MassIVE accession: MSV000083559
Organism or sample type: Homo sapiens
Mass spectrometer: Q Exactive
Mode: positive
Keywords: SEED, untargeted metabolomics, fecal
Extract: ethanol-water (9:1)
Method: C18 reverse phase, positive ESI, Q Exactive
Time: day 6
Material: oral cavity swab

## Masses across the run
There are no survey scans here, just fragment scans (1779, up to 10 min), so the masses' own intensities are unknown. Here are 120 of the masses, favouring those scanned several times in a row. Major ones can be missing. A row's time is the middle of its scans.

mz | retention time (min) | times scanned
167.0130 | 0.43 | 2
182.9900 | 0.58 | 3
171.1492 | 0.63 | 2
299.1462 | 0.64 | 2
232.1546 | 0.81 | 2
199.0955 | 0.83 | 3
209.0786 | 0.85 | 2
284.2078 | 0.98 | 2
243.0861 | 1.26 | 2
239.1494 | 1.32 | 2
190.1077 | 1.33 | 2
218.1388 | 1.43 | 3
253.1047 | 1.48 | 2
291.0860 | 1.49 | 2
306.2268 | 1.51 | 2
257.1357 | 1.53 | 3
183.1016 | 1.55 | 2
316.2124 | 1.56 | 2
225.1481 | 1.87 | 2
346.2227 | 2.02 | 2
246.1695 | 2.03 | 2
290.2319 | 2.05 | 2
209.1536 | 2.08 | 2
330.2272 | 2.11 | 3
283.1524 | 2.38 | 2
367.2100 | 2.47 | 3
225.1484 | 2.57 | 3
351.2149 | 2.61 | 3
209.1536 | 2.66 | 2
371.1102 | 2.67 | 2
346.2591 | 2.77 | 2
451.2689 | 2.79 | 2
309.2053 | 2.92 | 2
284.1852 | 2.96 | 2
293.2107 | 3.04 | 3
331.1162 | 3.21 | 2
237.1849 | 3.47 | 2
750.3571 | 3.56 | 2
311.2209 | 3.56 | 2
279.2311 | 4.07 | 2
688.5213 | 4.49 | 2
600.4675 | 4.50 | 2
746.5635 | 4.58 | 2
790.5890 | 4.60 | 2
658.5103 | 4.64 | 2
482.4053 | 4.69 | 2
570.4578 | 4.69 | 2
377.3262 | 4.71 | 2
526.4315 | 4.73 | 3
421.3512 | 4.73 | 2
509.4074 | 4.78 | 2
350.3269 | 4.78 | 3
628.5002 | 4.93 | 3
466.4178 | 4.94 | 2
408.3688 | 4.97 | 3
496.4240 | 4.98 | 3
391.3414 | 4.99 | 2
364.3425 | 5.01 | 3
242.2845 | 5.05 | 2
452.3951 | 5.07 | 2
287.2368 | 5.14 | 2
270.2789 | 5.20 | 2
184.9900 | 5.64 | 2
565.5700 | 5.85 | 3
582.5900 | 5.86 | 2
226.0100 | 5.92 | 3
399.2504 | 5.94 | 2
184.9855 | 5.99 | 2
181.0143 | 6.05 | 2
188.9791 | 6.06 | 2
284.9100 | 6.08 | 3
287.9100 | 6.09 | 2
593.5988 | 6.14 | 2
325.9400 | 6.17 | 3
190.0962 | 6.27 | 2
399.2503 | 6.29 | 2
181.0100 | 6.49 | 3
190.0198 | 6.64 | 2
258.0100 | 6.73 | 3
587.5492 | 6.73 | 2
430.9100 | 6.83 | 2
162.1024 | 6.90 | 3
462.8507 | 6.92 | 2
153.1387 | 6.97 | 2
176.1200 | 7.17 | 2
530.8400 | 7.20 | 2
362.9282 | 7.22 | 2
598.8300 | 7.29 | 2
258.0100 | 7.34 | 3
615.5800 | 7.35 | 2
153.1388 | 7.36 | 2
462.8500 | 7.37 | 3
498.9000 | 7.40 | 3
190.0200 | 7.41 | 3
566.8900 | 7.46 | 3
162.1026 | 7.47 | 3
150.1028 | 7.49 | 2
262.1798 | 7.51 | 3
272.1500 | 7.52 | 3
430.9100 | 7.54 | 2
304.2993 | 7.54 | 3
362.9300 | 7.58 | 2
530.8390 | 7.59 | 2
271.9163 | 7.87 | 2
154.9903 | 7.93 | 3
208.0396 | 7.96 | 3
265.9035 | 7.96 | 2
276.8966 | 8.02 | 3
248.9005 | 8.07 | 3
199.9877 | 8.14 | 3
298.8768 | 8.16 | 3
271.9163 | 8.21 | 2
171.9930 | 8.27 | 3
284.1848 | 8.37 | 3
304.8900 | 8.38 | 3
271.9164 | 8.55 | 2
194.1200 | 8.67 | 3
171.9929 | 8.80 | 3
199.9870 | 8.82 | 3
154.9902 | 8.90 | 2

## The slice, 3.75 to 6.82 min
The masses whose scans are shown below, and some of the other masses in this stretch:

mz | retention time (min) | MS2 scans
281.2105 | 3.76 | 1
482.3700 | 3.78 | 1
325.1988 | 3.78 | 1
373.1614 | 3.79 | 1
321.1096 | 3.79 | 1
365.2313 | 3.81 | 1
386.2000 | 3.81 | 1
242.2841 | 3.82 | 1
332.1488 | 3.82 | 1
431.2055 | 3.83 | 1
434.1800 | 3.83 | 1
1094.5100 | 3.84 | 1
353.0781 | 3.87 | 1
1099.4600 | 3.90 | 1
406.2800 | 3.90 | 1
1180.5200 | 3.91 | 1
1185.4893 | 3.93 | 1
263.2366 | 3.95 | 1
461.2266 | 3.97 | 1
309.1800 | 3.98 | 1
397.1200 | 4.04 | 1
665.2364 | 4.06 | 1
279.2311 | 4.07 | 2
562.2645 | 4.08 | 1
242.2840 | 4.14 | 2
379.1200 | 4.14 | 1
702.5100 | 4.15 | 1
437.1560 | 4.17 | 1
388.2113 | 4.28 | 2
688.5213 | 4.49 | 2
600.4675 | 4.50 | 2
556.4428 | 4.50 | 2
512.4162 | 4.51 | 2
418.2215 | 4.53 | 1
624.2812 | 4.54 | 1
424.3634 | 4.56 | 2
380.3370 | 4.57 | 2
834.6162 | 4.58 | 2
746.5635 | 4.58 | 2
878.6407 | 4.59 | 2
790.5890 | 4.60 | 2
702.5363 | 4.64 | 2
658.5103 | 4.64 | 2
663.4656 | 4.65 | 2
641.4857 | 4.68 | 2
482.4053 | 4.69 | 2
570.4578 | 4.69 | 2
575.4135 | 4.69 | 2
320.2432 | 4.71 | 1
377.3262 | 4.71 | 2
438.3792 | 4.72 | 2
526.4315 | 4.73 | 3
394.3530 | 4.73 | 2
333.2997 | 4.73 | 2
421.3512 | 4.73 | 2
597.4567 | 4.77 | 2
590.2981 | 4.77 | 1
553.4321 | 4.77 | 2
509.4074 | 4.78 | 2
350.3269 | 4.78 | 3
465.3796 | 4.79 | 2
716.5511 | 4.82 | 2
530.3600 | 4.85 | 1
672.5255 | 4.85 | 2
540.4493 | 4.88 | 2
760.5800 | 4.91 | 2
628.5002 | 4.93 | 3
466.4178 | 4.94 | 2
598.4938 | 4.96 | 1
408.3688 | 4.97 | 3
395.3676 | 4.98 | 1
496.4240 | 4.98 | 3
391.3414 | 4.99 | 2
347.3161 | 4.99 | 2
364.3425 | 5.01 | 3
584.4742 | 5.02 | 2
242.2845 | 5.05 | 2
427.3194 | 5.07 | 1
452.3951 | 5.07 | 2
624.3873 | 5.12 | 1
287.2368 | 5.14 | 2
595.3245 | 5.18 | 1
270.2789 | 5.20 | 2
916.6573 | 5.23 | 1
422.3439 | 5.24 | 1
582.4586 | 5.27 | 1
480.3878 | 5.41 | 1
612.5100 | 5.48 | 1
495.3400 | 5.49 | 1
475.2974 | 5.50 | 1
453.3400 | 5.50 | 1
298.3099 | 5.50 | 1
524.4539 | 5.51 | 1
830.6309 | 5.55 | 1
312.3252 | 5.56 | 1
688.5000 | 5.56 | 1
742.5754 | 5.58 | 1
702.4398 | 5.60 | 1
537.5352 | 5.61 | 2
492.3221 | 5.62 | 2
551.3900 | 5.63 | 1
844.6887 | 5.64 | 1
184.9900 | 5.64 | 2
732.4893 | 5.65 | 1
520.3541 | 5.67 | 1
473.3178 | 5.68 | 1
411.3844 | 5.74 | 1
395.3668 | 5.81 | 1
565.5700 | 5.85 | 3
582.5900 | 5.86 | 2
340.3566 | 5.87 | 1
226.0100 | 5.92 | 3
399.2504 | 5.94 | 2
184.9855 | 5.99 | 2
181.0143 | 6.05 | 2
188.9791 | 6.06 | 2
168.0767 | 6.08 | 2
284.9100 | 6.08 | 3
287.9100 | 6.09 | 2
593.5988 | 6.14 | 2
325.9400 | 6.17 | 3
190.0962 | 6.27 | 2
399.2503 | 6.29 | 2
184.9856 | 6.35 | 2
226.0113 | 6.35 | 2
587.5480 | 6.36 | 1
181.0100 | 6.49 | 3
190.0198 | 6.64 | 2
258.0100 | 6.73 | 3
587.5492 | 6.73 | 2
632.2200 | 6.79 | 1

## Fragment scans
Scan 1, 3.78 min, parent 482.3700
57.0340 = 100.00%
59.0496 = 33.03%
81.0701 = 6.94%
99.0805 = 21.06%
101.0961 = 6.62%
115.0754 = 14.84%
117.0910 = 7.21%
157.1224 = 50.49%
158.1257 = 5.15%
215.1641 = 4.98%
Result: Ion C24H52NO8+, likely [M+NH4]+ of C24H48O8; structure open.
Peaks: 215.1641 C12H23O3+; 157.1224 C9H17O2+; 117.0910 C6H13O2+; 115.0754 C6H11O2+; 101.0961 C6H13O+; 99.0805 C6H11O+; 81.0701 C6H9+; 59.0496 C3H7O+; 57.0340 C3H5O+
Ranked candidates for C24H48O8 [M+NH4]+: C=CCOCC(C)OCC(C)OCC(C)OCC(C)OCC(C)OCC(C)OCC(C)O (in silico) (0.10); 1,5,9,13,17,21,25,29-octaoxacyclodotriacontane, C1COCCCOCCCOCCCOCCCOCCCOCCCOCCCOC1 (0.08); none of these (0.82)

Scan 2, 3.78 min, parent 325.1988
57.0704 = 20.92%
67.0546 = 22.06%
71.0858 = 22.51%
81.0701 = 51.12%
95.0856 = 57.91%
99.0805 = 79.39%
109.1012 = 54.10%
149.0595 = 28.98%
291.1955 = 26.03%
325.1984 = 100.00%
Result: Best ion formula, uncertain: C18H29O5+.
Peaks: 325.1984 precursor; 149.0595 C9H9O2+; 109.1012 C8H13+; 99.0805 C6H11O+; 95.0856 C7H11+; 81.0701 C6H9+; 71.0858 C5H11+; 67.0546 C5H7+; 57.0704 C4H9+

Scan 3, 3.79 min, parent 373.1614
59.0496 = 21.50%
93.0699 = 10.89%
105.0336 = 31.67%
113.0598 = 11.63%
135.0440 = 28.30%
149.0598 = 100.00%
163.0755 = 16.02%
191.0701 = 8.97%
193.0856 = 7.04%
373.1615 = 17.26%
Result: Best ion formula, uncertain: C21H25O6+. This scan alone may not settle the call.
Peaks: 373.1615 precursor; 193.0856 C11H13O3+; 191.0701 C11H11O3+; 163.0755 C10H11O2+; 149.0598 C9H9O2+; 135.0440 C8H7O2+; 113.0598 C6H9O2+; 105.0336 C7H5O+; 93.0699 C7H9+; 59.0496 C3H7O+

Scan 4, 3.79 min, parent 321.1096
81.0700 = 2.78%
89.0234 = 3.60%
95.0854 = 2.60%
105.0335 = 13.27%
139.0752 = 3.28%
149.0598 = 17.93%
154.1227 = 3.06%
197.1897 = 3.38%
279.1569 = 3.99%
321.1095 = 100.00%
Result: Best ion formula, uncertain: C15H22KO5+.
Peaks: 321.1095 precursor; 149.0598 C9H9O2+; 139.0752 C8H11O2+; 105.0335 C7H5O+; 95.0854 C7H11+; 89.0234 C3H5O3+; 81.0700 C6H9+

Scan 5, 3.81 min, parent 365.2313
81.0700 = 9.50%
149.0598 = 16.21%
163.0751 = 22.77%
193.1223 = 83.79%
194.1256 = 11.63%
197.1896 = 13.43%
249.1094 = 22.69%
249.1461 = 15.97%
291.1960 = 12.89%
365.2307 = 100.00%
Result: Best ion formula, uncertain: C19H34NaO5+. Another ion of the same compound would help confirm this.
Peaks: 365.2307 precursor; 291.1960 C18H27O3+; 249.1461 C13H22NaO3+; 249.1094 C12H18NaO4+; 197.1896 C13H25O+; 193.1223 C12H17O2+; 163.0751 C10H11O2+; 149.0598 C9H9O2+; 81.0700 C6H9+

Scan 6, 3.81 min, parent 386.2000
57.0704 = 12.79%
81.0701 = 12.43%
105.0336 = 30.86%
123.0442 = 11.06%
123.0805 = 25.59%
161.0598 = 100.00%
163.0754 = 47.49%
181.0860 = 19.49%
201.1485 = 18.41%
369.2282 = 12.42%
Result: Tentative formulas, best first: C19H32NO5S+ 0.51. Under C19H32NO5S+: fragment formulas: 201.1485 C11H21O3+, 181.0860 C10H13O3+, 163.0754 C10H11O2+, 161.0598 C10H9O2+, 123.0805 C8H11O+, 123.0442 C7H7O2+, 105.0336 C7H5O+, 81.0701 C6H9+, 57.0704 C4H9+.

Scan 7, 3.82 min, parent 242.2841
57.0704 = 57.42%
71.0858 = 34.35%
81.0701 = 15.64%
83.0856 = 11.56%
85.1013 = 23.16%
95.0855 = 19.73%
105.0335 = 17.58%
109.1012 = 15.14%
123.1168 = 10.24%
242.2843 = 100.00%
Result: The ion is C16H36N+.

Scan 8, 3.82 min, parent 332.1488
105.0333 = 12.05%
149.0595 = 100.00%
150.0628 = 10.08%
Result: [M+NH4]+ of C18H18O5; best candidate, uncertain: Diethylene glycol dibenzoate, O=C(OCCOCCOC(=O)c1ccccc1)c1ccccc1. Likely class: Benzene and substituted derivatives.
Peaks: 149.0595 C9H9O2+; 105.0333 C7H5O+
Ranked candidates for C18H18O5 [M+NH4]+: Diethylene glycol dibenzoate, O=C(OCCOCCOC(=O)c1ccccc1)c1ccccc1 (0.70); none of these (0.30)

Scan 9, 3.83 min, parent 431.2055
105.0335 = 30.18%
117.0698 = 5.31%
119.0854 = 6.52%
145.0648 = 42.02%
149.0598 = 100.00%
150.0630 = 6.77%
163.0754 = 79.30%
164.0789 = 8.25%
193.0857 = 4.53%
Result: Best ion formula, uncertain: C24H31O7+. This scan alone may not settle the call.
Peaks: 193.0857 C11H13O3+; 163.0754 C10H11O2+; 149.0598 C9H9O2+; 145.0648 C10H9O+; 119.0854 C9H11+; 117.0698 C9H9+; 105.0335 C7H5O+

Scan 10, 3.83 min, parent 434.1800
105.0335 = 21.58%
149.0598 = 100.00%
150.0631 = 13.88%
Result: No annotation.

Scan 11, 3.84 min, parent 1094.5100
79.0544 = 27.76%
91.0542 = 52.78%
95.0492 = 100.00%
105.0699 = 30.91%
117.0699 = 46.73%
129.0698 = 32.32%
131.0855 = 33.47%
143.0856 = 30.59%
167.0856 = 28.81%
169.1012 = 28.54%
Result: Small ions: 169.1012 C13H13+, 143.0856 C11H11+, 131.0855 C10H11+, 129.0698 C10H9+, 117.0699 C9H9+, 105.0699 C8H9+, 91.0542 C7H7+, 79.0544 C6H7+. Commonly read as 91.0542 (benzyl or tropylium), though other structures fit.

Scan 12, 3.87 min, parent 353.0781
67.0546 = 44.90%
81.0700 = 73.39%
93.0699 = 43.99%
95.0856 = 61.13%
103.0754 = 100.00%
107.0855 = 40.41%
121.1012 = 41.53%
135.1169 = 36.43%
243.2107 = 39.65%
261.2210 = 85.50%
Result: Appears at about the same time as scan 8, and together they fit one molecule, C18H18O5, as [M+NH4]+ there and [M+K]+ here. Without that clue: Small ions: 135.1169 C10H15+, 121.1012 C9H13+, 107.0855 C8H11+, 95.0856 C7H11+, 93.0699 C7H9+, 81.0700 C6H9+, 67.0546 C5H7+.

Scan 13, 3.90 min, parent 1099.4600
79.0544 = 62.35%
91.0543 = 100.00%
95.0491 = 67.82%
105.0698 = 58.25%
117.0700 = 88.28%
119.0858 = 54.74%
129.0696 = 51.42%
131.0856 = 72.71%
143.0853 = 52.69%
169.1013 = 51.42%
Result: Small ions: 169.1013 C13H13+, 143.0853 C11H11+, 131.0856 C10H11+, 119.0858 C9H11+, 117.0700 C9H9+, 105.0698 C8H9+, 91.0543 C7H7+, 79.0544 C6H7+. Commonly read as 91.0543 (benzyl or tropylium), though other structures fit.

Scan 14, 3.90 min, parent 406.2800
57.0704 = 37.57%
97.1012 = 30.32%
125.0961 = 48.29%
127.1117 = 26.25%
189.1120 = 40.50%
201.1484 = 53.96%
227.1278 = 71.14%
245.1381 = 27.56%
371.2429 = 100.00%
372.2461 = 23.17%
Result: Best ion formula, uncertain: C20H40NO7+.
Peaks: 371.2429 C20H35O6+ (H2O + NH3 lost); 245.1381 C12H21O5+; 201.1484 C11H21O3+; 189.1120 C9H17O4+; 127.1117 C8H15O+; 125.0961 C8H13O+; 97.1012 C7H13+; 57.0704 C4H9+

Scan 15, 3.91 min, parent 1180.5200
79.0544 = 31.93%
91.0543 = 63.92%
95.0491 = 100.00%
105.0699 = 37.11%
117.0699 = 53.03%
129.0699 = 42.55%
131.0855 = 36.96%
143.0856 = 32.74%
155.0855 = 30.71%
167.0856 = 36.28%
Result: Small ions: 155.0855 C12H11+, 143.0856 C11H11+, 131.0855 C10H11+, 129.0699 C10H9+, 117.0699 C9H9+, 105.0699 C8H9+, 91.0543 C7H7+, 79.0544 C6H7+. Commonly read as 91.0543 (benzyl or tropylium), though other structures fit.

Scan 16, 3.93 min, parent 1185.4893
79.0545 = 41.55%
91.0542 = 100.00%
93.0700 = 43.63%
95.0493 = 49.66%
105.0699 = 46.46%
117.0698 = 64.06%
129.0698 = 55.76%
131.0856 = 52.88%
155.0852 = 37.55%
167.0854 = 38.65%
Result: Small ions: 131.0856 C10H11+, 129.0698 C10H9+, 117.0698 C9H9+, 105.0699 C8H9+, 93.0700 C7H9+, 91.0542 C7H7+, 79.0545 C6H7+. Commonly read as 91.0542 (benzyl or tropylium), though other structures fit.

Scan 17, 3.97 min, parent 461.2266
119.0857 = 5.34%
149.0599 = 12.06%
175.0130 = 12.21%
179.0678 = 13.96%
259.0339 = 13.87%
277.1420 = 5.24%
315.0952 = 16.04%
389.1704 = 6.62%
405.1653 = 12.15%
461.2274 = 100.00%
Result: Ion C20H39NaO8P+, likely [M+Na]+ of C20H39O8P; structure open. Another ion of the same compound would help confirm this.
Peaks: 461.2274 precursor; 405.1653 C16H31NaO8P+ (C4H8 lost); 315.0952 C12H21NaO6P+; 259.0339 C8H13NaO6P+; 179.0678 C8H12NaO3+; 175.0130 C4H9NaO4P+; 149.0599 C9H9O2+; 119.0857 C9H11+

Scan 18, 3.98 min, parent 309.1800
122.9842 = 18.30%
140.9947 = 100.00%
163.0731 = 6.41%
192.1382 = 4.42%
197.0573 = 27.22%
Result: Ion C14H30O5P+, likely [M+H]+ of C14H29O5P; structure open. This scan alone may not settle the call.
Peaks: 197.0573 C6H14O5P+; 140.9947 C2H6O5P+; 122.9842 C2H4O4P+

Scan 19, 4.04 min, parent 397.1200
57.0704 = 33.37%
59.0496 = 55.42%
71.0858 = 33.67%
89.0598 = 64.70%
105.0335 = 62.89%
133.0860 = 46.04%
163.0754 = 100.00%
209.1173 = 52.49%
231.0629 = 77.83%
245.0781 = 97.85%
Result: Small ions: 89.0598 C4H9O2+, 71.0858 C5H11+, 59.0496 C3H7O+, 57.0704 C4H9+. Commonly read as 89.0598 (polyethylene glycol unit), though other structures fit.

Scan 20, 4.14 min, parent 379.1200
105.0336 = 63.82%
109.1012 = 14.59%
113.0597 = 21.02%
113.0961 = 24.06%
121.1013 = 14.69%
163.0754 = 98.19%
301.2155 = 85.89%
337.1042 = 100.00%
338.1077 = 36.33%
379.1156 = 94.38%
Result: Small ions: 121.1013 C9H13+, 109.1012 C8H13+.

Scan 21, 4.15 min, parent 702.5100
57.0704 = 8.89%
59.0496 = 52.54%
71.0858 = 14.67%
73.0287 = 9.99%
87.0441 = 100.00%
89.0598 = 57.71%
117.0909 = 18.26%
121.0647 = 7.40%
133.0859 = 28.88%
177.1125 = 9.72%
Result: Tentative formulas, best first: C38H73NO8P+ 0.17. Small ions: 89.0598 C4H9O2+, 87.0441 C4H7O2+, 73.0287 C3H5O2+, 71.0858 C5H11+, 59.0496 C3H7O+, 57.0704 C4H9+. Commonly read as 89.0598 (polyethylene glycol unit), though other structures fit.

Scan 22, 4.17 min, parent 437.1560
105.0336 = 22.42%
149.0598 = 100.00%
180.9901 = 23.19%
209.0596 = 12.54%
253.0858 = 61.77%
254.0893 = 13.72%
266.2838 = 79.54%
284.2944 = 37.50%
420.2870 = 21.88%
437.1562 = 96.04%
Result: No confident match or formula.

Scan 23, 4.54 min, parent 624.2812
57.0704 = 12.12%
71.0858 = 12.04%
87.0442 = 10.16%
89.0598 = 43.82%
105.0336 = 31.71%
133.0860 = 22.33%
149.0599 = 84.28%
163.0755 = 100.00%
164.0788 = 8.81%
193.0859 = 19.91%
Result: Small ions: 89.0598 C4H9O2+, 87.0442 C4H7O2+, 71.0858 C5H11+, 57.0704 C4H9+. Commonly read as 89.0598 (polyethylene glycol unit), though other structures fit.

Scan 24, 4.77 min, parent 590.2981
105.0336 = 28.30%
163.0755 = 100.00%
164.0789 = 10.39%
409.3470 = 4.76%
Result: Ion C31H44NO10+, likely [M+NH4]+ of C31H40O10; structure open.
Peaks: 163.0755 C10H11O2+; 105.0336 C7H5O+

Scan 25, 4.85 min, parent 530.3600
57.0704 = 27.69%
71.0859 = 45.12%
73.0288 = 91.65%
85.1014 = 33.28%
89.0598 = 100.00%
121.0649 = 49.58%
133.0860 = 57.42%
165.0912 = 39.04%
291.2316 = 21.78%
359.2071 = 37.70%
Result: Small ions: 89.0598 C4H9O2+, 85.1014 C6H13+, 73.0288 C3H5O2+, 71.0859 C5H11+, 57.0704 C4H9+. Commonly read as 89.0598 (polyethylene glycol unit), though other structures fit.

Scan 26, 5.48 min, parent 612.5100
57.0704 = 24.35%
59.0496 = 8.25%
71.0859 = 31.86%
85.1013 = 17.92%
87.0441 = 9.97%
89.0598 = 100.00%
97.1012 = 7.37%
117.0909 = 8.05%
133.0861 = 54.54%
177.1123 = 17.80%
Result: Ion C32H70NO9+, likely [M+NH4]+ of C32H66O9; structure open.
Peaks: 117.0909 C6H13O2+; 97.1012 C7H13+; 87.0441 C4H7O2+; 85.1013 C6H13+; 71.0859 C5H11+; 59.0496 C3H7O+; 57.0704 C4H9+
Ranked candidates for C32H66O9 [M+NH4]+: CCCCCCCCCCCCCCCCOCCOCCOCCOCCOCCOCCOCCOCCO (0.47); none of these (0.53)

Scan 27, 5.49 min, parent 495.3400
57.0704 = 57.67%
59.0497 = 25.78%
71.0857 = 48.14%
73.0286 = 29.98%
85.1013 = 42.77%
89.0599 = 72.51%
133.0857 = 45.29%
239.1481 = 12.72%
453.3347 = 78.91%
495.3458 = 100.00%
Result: Ion C30H48NaO4+, likely [M+Na]+ of C30H48O4; structure open.
Peaks: 495.3458 precursor; 453.3347 C28H46NaO3+ (C2H2O lost); 85.1013 C6H13+; 73.0286 C3H5O2+; 71.0857 C5H11+; 59.0497 C3H7O+; 57.0704 C4H9+
Ranked candidates for C30H48O4 [M+Na]+: CC(=O)Oc1cccc(CC=C(C)CCCC(C)CCCC(C)CCCC(C)C)c1OC(C)=O (0.08); CC(=O)Oc1ccc(CC=C(C)CCCC(C)CCCC(C)CCCC(C)C)cc1OC(C)=O (0.06); CC(=O)Oc1ccc(OC(C)=O)c(CC=C(C)CCCC(C)CCCC(C)CCCC(C)C)c1 (0.05); none of these (0.81)

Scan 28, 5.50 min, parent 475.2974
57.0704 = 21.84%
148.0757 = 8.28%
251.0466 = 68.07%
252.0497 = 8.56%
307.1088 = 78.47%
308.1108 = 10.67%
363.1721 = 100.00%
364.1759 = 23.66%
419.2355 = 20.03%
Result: Ion C28H44O4P+, likely [M+H]+ of C28H43O4P; structure open. Likely class: Organic phosphoric acids and derivatives.
Peaks: 419.2355 C24H36O4P+ (C4H8 lost); 363.1721 C20H28O4P+; 307.1088 C16H20O4P+; 251.0466 C12H12O4P+; 57.0704 C4H9+

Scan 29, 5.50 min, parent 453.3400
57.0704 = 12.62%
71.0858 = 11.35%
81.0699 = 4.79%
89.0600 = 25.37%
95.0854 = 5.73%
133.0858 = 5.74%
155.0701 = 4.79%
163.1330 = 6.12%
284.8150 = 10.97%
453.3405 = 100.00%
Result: The ion is C30H45O3+. This scan alone may not settle the call.
Peaks: 453.3405 precursor; 163.1330 C8H19O3+; 155.0701 C8H11O3+; 95.0854 C7H11+; 81.0699 C6H9+; 71.0858 C5H11+; 57.0704 C4H9+

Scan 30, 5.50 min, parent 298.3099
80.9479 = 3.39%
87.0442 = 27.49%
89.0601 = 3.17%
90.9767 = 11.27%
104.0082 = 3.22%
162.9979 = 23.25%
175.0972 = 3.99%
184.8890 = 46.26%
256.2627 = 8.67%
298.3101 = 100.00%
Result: Best ion formula, uncertain: C19H40NO+. The call may need more than this one scan. Much of the strong signal is not assigned to this ion.

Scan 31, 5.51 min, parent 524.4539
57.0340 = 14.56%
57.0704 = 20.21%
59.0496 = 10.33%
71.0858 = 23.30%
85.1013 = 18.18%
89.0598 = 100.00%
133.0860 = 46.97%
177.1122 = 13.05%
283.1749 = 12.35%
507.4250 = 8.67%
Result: [M+NH4]+ of C28H58O7; a weak lead is CCCCCCCCCCCCCCCCOCCOCCOCCOCCOCCOCCO or something close to it. Likely class: Organooxygen compounds.
Peaks: 507.4250 C28H59O7+ (NH3 lost); 283.1749 C12H27O7+; 85.1013 C6H13+; 71.0858 C5H11+; 59.0496 C3H7O+; 57.0704 C4H9+; 57.0340 C3H5O+

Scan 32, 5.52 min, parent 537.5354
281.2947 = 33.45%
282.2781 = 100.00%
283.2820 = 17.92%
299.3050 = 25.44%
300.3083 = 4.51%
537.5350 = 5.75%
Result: [M+H]+ of C34H68N2O2; a weak lead is N-[2-(hexadecanoylamino)ethyl]hexadecanamide, CCCCCCCCCCCCCCCC(=O)NCCNC(=O)CCCCCCCCCCCCCCC or something close to it. Likely class: Fatty Acyls.
Peaks: 537.5350 precursor; 299.3050 C18H39N2O+; 282.2781 C18H36NO+; 281.2947 C18H37N2+

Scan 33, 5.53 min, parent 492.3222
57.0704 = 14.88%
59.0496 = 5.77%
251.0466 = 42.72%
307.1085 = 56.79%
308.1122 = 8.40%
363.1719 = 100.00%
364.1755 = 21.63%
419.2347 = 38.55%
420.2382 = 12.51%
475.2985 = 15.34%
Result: [M+NH4]+ of C28H43O4P; best candidate, uncertain: bis(2,4-ditert-butylphenyl) hydrogen phosphate, CC(C)(C)c1ccc(OP(=O)(O)Oc2ccc(C(C)(C)C)cc2C(C)(C)C)c(C(C)(C)C)c1. Likely class: Organic phosphoric acids and derivatives.
Peaks: 475.2985 C28H44O4P+ (NH3 lost); 419.2347 C24H36O4P+ (C4H11N lost); 363.1719 C20H28O4P+; 307.1085 C16H20O4P+; 251.0466 C12H12O4P+; 59.0496 C3H7O+; 57.0704 C4H9+
Ranked candidates for C28H43O4P [M+NH4]+: bis(2,4-ditert-butylphenyl) hydrogen phosphate, CC(C)(C)c1ccc(OP(=O)(O)Oc2ccc(C(C)(C)C)cc2C(C)(C)C)c(C(C)(C)C)c1 (0.64); bis(2,6-ditert-butylphenyl) hydrogen phosphate, CC(C)(C)c1cccc(C(C)(C)C)c1OP(=O)(O)Oc1c(C(C)(C)C)cccc1C(C)(C)C (0.04); bis(3,5-ditert-butylphenyl) hydrogen phosphate, CC(C)(C)c1cc(OP(=O)(O)Oc2cc(C(C)(C)C)cc(C(C)(C)C)c2)cc(C(C)(C)C)c1 (0.03); none of these (0.29)

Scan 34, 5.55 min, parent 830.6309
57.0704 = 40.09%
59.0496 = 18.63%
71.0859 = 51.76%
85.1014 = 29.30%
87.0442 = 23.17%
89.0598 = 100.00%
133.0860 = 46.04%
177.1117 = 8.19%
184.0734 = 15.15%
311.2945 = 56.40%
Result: Small ions: 89.0598 C4H9O2+, 87.0442 C4H7O2+, 85.1014 C6H13+, 71.0859 C5H11+, 59.0496 C3H7O+, 57.0704 C4H9+. Commonly read as 89.0598 (polyethylene glycol unit), though other structures fit.

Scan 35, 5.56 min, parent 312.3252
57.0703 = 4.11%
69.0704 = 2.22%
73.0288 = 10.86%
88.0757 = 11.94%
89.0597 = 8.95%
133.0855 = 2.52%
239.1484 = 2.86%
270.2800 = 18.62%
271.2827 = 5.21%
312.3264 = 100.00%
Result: Best ion formula, uncertain: C20H42NO+.
Peaks: 312.3264 precursor; 270.2800 C17H36NO+ (C3H6 lost); 88.0757 C4H10NO+; 69.0704 C5H9+; 57.0703 C4H9+

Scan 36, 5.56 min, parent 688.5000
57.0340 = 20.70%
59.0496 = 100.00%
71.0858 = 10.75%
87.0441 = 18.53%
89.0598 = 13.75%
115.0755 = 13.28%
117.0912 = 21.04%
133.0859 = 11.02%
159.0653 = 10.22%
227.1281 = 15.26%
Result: Best ion formula, uncertain: C37H70NO10+.
Peaks: 227.1281 C12H19O4+; 159.0653 C7H11O4+; 117.0912 C6H13O2+; 115.0755 C6H11O2+; 87.0441 C4H7O2+; 71.0858 C5H11+; 59.0496 C3H7O+; 57.0340 C3H5O+

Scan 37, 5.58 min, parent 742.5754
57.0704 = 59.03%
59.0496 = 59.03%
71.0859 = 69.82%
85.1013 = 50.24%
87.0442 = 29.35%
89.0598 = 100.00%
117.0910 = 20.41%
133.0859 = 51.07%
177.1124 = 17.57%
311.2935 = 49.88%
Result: Small ions: 89.0598 C4H9O2+, 87.0442 C4H7O2+, 85.1013 C6H13+, 71.0859 C5H11+, 59.0496 C3H7O+, 57.0704 C4H9+. Commonly read as 89.0598 (polyethylene glycol unit), though other structures fit.

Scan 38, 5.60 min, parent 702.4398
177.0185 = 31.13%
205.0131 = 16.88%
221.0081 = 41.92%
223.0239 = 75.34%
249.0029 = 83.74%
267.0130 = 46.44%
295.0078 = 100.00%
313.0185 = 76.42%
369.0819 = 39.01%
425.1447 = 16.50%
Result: Not annotated.

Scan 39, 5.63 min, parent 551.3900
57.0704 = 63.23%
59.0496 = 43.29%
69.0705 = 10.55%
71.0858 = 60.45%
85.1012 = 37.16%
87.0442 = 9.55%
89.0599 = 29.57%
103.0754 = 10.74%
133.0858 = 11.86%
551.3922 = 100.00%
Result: Best ion formula, uncertain: C30H56NaO7+.
Peaks: 551.3922 precursor; 103.0754 C5H11O2+; 87.0442 C4H7O2+; 85.1012 C6H13+; 71.0858 C5H11+; 69.0705 C5H9+; 59.0496 C3H7O+; 57.0704 C4H9+

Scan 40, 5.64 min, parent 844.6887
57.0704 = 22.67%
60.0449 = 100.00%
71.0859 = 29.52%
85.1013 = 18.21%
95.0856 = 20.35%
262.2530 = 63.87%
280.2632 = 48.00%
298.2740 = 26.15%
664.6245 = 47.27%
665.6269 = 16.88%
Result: Tentatively the lipid HexCer 42:1;O4 (C48H93NO10, [M+H]+).
Peaks: 664.6245 C42H82NO4+; 298.2740 C18H36NO2+; 280.2632 C18H34NO+; 262.2530 C18H32N+; 95.0856 C7H11+; 85.1013 C6H13+; 71.0859 C5H11+; 60.0449 C2H6NO+; 57.0704 C4H9+

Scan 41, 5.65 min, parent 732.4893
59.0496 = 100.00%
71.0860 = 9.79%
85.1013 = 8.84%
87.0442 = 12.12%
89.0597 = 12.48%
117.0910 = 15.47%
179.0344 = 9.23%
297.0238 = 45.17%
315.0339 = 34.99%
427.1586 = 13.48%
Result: Small ions: 89.0597 C4H9O2+, 87.0442 C4H7O2+, 85.1013 C6H13+, 71.0860 C5H11+, 59.0496 C3H7O+.

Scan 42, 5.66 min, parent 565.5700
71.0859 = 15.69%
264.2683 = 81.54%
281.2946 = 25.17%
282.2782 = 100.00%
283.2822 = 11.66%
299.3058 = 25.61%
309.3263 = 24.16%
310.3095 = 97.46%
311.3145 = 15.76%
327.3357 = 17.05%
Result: [M+H]+ of C36H72N2O2; probably N-[2-(hexadecanoylamino)ethyl]octadecanamide, CCCCCCCCCCCCCCCCCC(=O)NCCNC(=O)CCCCCCCCCCCCCCC or a near isomer.
Peaks: 327.3357 C20H43N2O+; 310.3095 C20H40NO+; 309.3263 C20H41N2+; 299.3058 C18H39N2O+; 282.2782 C18H36NO+; 281.2946 C18H37N2+; 264.2683 C18H34N+; 71.0859 C5H11+

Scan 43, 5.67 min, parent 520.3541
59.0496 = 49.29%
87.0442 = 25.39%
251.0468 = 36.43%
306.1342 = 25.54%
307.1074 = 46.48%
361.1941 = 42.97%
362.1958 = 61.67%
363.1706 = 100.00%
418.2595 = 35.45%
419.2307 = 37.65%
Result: Ion C30H51NO4P+, likely [M+NH4]+ of C30H47O4P; structure open. This scan alone may not settle the call.
Peaks: 363.1706 C20H28O4P+; 361.1941 C21H30O3P+; 307.1074 C16H20O4P+; 251.0468 C12H12O4P+; 59.0496 C3H7O+
Ranked candidates for C30H47O4P [M+NH4]+: bis(2,4-ditert-butylphenyl) ethyl phosphate, CCOP(=O)(Oc1ccc(C(C)(C)C)cc1C(C)(C)C)Oc1ccc(C(C)(C)C)cc1C(C)(C)C (0.35); none of these (0.65)

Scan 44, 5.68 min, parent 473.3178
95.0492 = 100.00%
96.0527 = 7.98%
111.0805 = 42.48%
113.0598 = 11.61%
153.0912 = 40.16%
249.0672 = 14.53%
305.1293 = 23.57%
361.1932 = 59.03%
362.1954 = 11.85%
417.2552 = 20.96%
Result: The ion is C29H46O3P+. This scan alone may not settle the call.

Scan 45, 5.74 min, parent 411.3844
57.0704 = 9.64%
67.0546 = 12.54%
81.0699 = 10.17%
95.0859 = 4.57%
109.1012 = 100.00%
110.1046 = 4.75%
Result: The ion is C26H51O3+. This scan alone may not settle the call.
Peaks: 109.1012 C8H13+; 95.0859 C7H11+; 81.0699 C6H9+; 67.0546 C5H7+; 57.0704 C4H9+

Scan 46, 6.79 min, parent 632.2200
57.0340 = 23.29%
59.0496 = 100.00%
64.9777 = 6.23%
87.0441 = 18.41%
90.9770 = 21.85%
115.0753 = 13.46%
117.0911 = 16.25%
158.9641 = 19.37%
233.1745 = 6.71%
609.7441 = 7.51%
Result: Small ions: 87.0441 C4H7O2+, 59.0496 C3H7O+, 57.0340 C3H5O+.

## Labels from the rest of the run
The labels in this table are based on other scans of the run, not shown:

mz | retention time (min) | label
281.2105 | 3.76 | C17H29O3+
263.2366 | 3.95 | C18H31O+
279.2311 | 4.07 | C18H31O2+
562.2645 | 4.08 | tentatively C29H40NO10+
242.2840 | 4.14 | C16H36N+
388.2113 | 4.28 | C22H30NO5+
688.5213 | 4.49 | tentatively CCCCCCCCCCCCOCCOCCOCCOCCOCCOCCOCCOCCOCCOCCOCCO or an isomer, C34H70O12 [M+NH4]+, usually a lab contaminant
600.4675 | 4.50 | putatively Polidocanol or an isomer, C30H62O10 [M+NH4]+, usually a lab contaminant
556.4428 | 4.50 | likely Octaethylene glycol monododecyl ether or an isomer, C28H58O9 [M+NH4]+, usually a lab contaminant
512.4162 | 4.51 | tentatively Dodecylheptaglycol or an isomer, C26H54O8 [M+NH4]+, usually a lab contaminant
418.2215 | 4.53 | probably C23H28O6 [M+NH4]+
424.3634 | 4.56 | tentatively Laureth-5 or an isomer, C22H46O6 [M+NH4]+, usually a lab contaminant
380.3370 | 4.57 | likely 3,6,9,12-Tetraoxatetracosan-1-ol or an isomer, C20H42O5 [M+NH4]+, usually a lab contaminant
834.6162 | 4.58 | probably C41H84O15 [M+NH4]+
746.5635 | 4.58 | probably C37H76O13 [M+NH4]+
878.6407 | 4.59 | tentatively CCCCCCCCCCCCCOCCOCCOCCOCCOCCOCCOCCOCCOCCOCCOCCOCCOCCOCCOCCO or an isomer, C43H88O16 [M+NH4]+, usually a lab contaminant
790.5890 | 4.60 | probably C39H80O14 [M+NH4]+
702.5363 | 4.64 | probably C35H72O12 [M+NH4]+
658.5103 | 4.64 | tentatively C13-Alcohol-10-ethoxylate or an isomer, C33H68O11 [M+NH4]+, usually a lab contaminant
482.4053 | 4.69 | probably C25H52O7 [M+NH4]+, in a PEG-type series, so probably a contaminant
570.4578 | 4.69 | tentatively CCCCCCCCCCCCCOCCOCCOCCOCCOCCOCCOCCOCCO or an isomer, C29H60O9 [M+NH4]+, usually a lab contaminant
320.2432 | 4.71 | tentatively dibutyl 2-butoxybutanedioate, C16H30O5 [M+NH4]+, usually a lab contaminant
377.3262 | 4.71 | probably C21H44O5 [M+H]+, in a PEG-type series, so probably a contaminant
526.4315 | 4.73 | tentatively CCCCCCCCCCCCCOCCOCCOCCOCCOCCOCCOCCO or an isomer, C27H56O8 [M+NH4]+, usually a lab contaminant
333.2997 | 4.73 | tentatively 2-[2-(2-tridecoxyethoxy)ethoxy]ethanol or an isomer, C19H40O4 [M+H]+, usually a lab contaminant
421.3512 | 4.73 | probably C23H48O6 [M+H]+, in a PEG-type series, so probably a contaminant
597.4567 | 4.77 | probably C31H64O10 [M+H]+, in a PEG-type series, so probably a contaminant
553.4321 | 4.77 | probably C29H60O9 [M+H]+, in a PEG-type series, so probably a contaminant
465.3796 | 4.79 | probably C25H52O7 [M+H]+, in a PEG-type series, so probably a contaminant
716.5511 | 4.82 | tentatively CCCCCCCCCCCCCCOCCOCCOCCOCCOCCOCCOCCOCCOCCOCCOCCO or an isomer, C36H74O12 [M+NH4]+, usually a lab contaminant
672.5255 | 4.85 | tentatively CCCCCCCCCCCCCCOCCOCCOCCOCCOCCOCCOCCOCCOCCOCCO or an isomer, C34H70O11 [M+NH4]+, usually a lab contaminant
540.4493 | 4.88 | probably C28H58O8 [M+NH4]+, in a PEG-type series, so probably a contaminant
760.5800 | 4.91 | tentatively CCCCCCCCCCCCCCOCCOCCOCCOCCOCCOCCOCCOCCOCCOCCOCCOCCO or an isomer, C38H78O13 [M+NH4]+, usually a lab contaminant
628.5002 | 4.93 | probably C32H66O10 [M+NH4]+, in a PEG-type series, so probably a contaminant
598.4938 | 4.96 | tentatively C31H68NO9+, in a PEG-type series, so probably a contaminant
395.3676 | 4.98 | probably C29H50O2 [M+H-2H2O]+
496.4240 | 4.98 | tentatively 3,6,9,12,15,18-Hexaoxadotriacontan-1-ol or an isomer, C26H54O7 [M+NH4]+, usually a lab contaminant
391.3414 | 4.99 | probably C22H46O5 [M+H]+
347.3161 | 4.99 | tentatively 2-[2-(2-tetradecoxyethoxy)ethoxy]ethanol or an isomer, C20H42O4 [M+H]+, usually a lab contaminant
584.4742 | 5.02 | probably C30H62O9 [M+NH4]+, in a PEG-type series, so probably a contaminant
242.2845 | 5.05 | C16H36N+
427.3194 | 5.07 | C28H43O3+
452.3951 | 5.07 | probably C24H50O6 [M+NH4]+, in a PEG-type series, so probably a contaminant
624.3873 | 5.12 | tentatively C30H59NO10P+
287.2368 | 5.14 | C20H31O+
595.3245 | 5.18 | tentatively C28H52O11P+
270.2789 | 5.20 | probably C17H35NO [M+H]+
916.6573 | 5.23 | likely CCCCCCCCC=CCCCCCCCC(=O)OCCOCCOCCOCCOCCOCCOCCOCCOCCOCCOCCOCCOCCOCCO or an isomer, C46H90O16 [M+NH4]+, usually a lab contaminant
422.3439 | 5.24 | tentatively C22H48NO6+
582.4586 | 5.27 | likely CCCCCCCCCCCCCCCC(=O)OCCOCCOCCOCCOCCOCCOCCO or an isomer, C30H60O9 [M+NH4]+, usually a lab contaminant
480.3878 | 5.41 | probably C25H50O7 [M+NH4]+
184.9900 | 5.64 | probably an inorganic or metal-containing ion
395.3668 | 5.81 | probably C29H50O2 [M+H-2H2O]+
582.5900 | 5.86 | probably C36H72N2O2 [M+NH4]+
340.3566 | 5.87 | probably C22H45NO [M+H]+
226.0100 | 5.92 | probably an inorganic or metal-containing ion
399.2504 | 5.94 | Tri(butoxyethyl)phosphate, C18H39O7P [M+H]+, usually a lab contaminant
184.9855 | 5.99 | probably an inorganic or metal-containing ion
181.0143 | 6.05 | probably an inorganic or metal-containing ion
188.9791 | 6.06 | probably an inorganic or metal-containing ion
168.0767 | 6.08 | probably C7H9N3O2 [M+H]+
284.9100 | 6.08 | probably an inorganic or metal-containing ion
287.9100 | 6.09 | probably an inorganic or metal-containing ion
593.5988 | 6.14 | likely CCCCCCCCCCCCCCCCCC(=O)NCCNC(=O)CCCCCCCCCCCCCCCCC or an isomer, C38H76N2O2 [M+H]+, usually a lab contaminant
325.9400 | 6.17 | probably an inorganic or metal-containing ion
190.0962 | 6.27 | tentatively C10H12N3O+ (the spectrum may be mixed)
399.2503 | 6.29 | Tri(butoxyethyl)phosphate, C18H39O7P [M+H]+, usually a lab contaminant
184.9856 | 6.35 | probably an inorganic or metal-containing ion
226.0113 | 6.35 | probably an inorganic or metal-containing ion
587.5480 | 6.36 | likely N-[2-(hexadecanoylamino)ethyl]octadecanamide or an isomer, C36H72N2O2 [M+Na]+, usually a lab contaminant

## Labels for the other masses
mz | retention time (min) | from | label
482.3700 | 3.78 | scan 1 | probably C24H48O8 [M+NH4]+
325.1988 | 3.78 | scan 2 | tentatively C18H29O5+
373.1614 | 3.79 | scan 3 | tentatively C21H25O6+
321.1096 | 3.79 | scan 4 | tentatively C15H22KO5+
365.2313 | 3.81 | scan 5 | tentatively C19H34NaO5+
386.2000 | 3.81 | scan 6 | unknown
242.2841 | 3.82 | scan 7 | probably C16H36N+
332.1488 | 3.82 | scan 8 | tentatively Diethylene glycol dibenzoate, C18H18O5 [M+NH4]+, usually a lab contaminant
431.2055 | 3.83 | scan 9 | tentatively C24H31O7+
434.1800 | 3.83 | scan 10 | unknown
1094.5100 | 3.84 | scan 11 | unknown
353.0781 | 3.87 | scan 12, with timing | probably [M+K]+ of the molecule that gives 332.1488 (tentatively Diethylene glycol dibenzoate), usually a lab contaminant
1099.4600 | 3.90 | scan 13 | unknown
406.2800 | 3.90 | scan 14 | tentatively C20H40NO7+
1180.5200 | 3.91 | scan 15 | unknown
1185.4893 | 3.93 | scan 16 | unknown
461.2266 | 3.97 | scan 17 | probably C20H39O8P [M+Na]+
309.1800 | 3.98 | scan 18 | probably C14H29O5P [M+H]+
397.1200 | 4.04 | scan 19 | unknown
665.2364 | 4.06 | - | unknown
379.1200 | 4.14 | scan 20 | unknown
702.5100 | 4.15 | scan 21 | unknown
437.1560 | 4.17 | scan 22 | unknown
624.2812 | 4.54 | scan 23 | unknown
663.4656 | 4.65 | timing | probably [M+Na]+ of the molecule that gives 658.5103 (tentatively C13-Alcohol-10-ethoxylate or an isomer), usually a lab contaminant
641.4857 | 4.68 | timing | probably [M+H]+ of the molecule that gives 658.5103 (tentatively C13-Alcohol-10-ethoxylate or an isomer), usually a lab contaminant
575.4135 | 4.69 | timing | probably [M+Na]+ of the molecule that gives 570.4578 (tentatively CCCCCCCCCCCCCOCCOCCOCCOCCOCCOCCOCCOCCO or an isomer), usually a lab contaminant
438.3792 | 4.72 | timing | probably [M+NH4]+ of the molecule that gives 421.3512 (C23H48O6), in a PEG-type series, so probably a contaminant
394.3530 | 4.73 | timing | probably [M+NH4]+ of the molecule that gives 377.3262 (C21H44O5), in a PEG-type series, so probably a contaminant
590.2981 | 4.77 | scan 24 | probably C31H40O10 [M+NH4]+
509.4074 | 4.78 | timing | probably [M+H]+ of the molecule that gives 526.4315 (tentatively CCCCCCCCCCCCCOCCOCCOCCOCCOCCOCCOCCO or an isomer), usually a lab contaminant
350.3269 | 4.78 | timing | probably [M+NH4]+ of the molecule that gives 333.2997 (tentatively 2-[2-(2-tridecoxyethoxy)ethoxy]ethanol or an isomer), usually a lab contaminant
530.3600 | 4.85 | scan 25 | unknown
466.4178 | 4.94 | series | likely a PEG-type polymer or detergent, in a series with steps of C2H4O
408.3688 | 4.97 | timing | probably [M+NH4]+ of the molecule that gives 391.3414 (C22H46O5)
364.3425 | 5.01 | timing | probably [M+NH4]+ of the molecule that gives 347.3161 (tentatively 2-[2-(2-tetradecoxyethoxy)ethoxy]ethanol or an isomer), usually a lab contaminant
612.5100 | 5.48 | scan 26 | probably C32H66O9 [M+NH4]+
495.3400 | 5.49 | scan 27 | probably C30H48O4 [M+Na]+
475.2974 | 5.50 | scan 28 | probably C28H43O4P [M+H]+
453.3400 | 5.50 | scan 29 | probably C30H45O3+
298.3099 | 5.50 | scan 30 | tentatively C19H40NO+ (the spectrum may be mixed)
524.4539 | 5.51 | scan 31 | tentatively CCCCCCCCCCCCCCCCOCCOCCOCCOCCOCCOCCO or an isomer, C28H58O7 [M+NH4]+, usually a lab contaminant
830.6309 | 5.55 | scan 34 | unknown
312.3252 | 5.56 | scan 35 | tentatively C20H42NO+
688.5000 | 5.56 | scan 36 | tentatively C37H70NO10+
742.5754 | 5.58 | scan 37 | unknown
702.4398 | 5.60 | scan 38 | unknown
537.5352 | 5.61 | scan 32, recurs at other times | tentatively N-[2-(hexadecanoylamino)ethyl]hexadecanamide or an isomer, C34H68N2O2 [M+H]+, usually a lab contaminant (perhaps background, or a peak's tail)
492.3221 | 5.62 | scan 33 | tentatively bis(2,4-ditert-butylphenyl) hydrogen phosphate, C28H43O4P [M+NH4]+, usually a lab contaminant
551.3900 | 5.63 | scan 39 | tentatively C30H56NaO7+
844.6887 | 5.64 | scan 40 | tentatively HexCer 42:1;O4, C48H93NO10 [M+H]+
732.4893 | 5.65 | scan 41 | unknown
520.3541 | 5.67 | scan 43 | probably C30H47O4P [M+NH4]+
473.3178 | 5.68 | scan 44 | probably C29H46O3P+
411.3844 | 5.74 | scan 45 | probably C26H51O3+
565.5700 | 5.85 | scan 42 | likely N-[2-(hexadecanoylamino)ethyl]octadecanamide or an isomer, C36H72N2O2 [M+H]+, usually a lab contaminant
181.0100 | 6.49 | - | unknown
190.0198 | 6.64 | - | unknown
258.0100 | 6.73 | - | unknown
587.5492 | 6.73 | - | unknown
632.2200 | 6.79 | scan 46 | unknown

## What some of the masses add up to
- At 3.82 min, 2 masses probably come from one molecule, tentatively Diethylene glycol dibenzoate (C18H18O5), usually a lab contaminant: 332.1488 [M+NH4]+ and 353.0781 [M+K]+.
- At 4.64 min, 3 masses probably come from one molecule, tentatively C13-Alcohol-10-ethoxylate or an isomer (C33H68O11), usually a lab contaminant: 658.5103 [M+NH4]+, 641.4857 [M+H]+ and 663.4656 [M+Na]+.
- At 4.69 min, 2 masses probably come from one molecule, tentatively CCCCCCCCCCCCCOCCOCCOCCOCCOCCOCCOCCOCCO or an isomer (C29H60O9), usually a lab contaminant: 570.4578 [M+NH4]+ and 575.4135 [M+Na]+.
- At 4.71 min, 2 masses probably come from one molecule, C21H44O5, in a PEG-type series, so probably a contaminant: 377.3262 [M+H]+ and 394.3530 [M+NH4]+.
- At 4.73 min, 2 masses probably come from one molecule, tentatively CCCCCCCCCCCCCOCCOCCOCCOCCOCCOCCOCCO or an isomer (C27H56O8), usually a lab contaminant: 526.4315 [M+NH4]+ and 509.4074 [M+H]+.
- At 4.73 min, 2 masses probably come from one molecule, tentatively 2-[2-(2-tridecoxyethoxy)ethoxy]ethanol or an isomer (C19H40O4), usually a lab contaminant: 333.2997 [M+H]+ and 350.3269 [M+NH4]+.
- At 4.73 min, 2 masses probably come from one molecule, C23H48O6, in a PEG-type series, so probably a contaminant: 421.3512 [M+H]+ and 438.3792 [M+NH4]+.
- At 4.99 min, 2 masses probably come from one molecule, C22H46O5: 391.3414 [M+H]+ and 408.3688 [M+NH4]+.
- At 4.99 min, 2 masses probably come from one molecule, tentatively 2-[2-(2-tetradecoxyethoxy)ethoxy]ethanol or an isomer (C20H42O4), usually a lab contaminant: 347.3161 [M+H]+ and 364.3425 [M+NH4]+.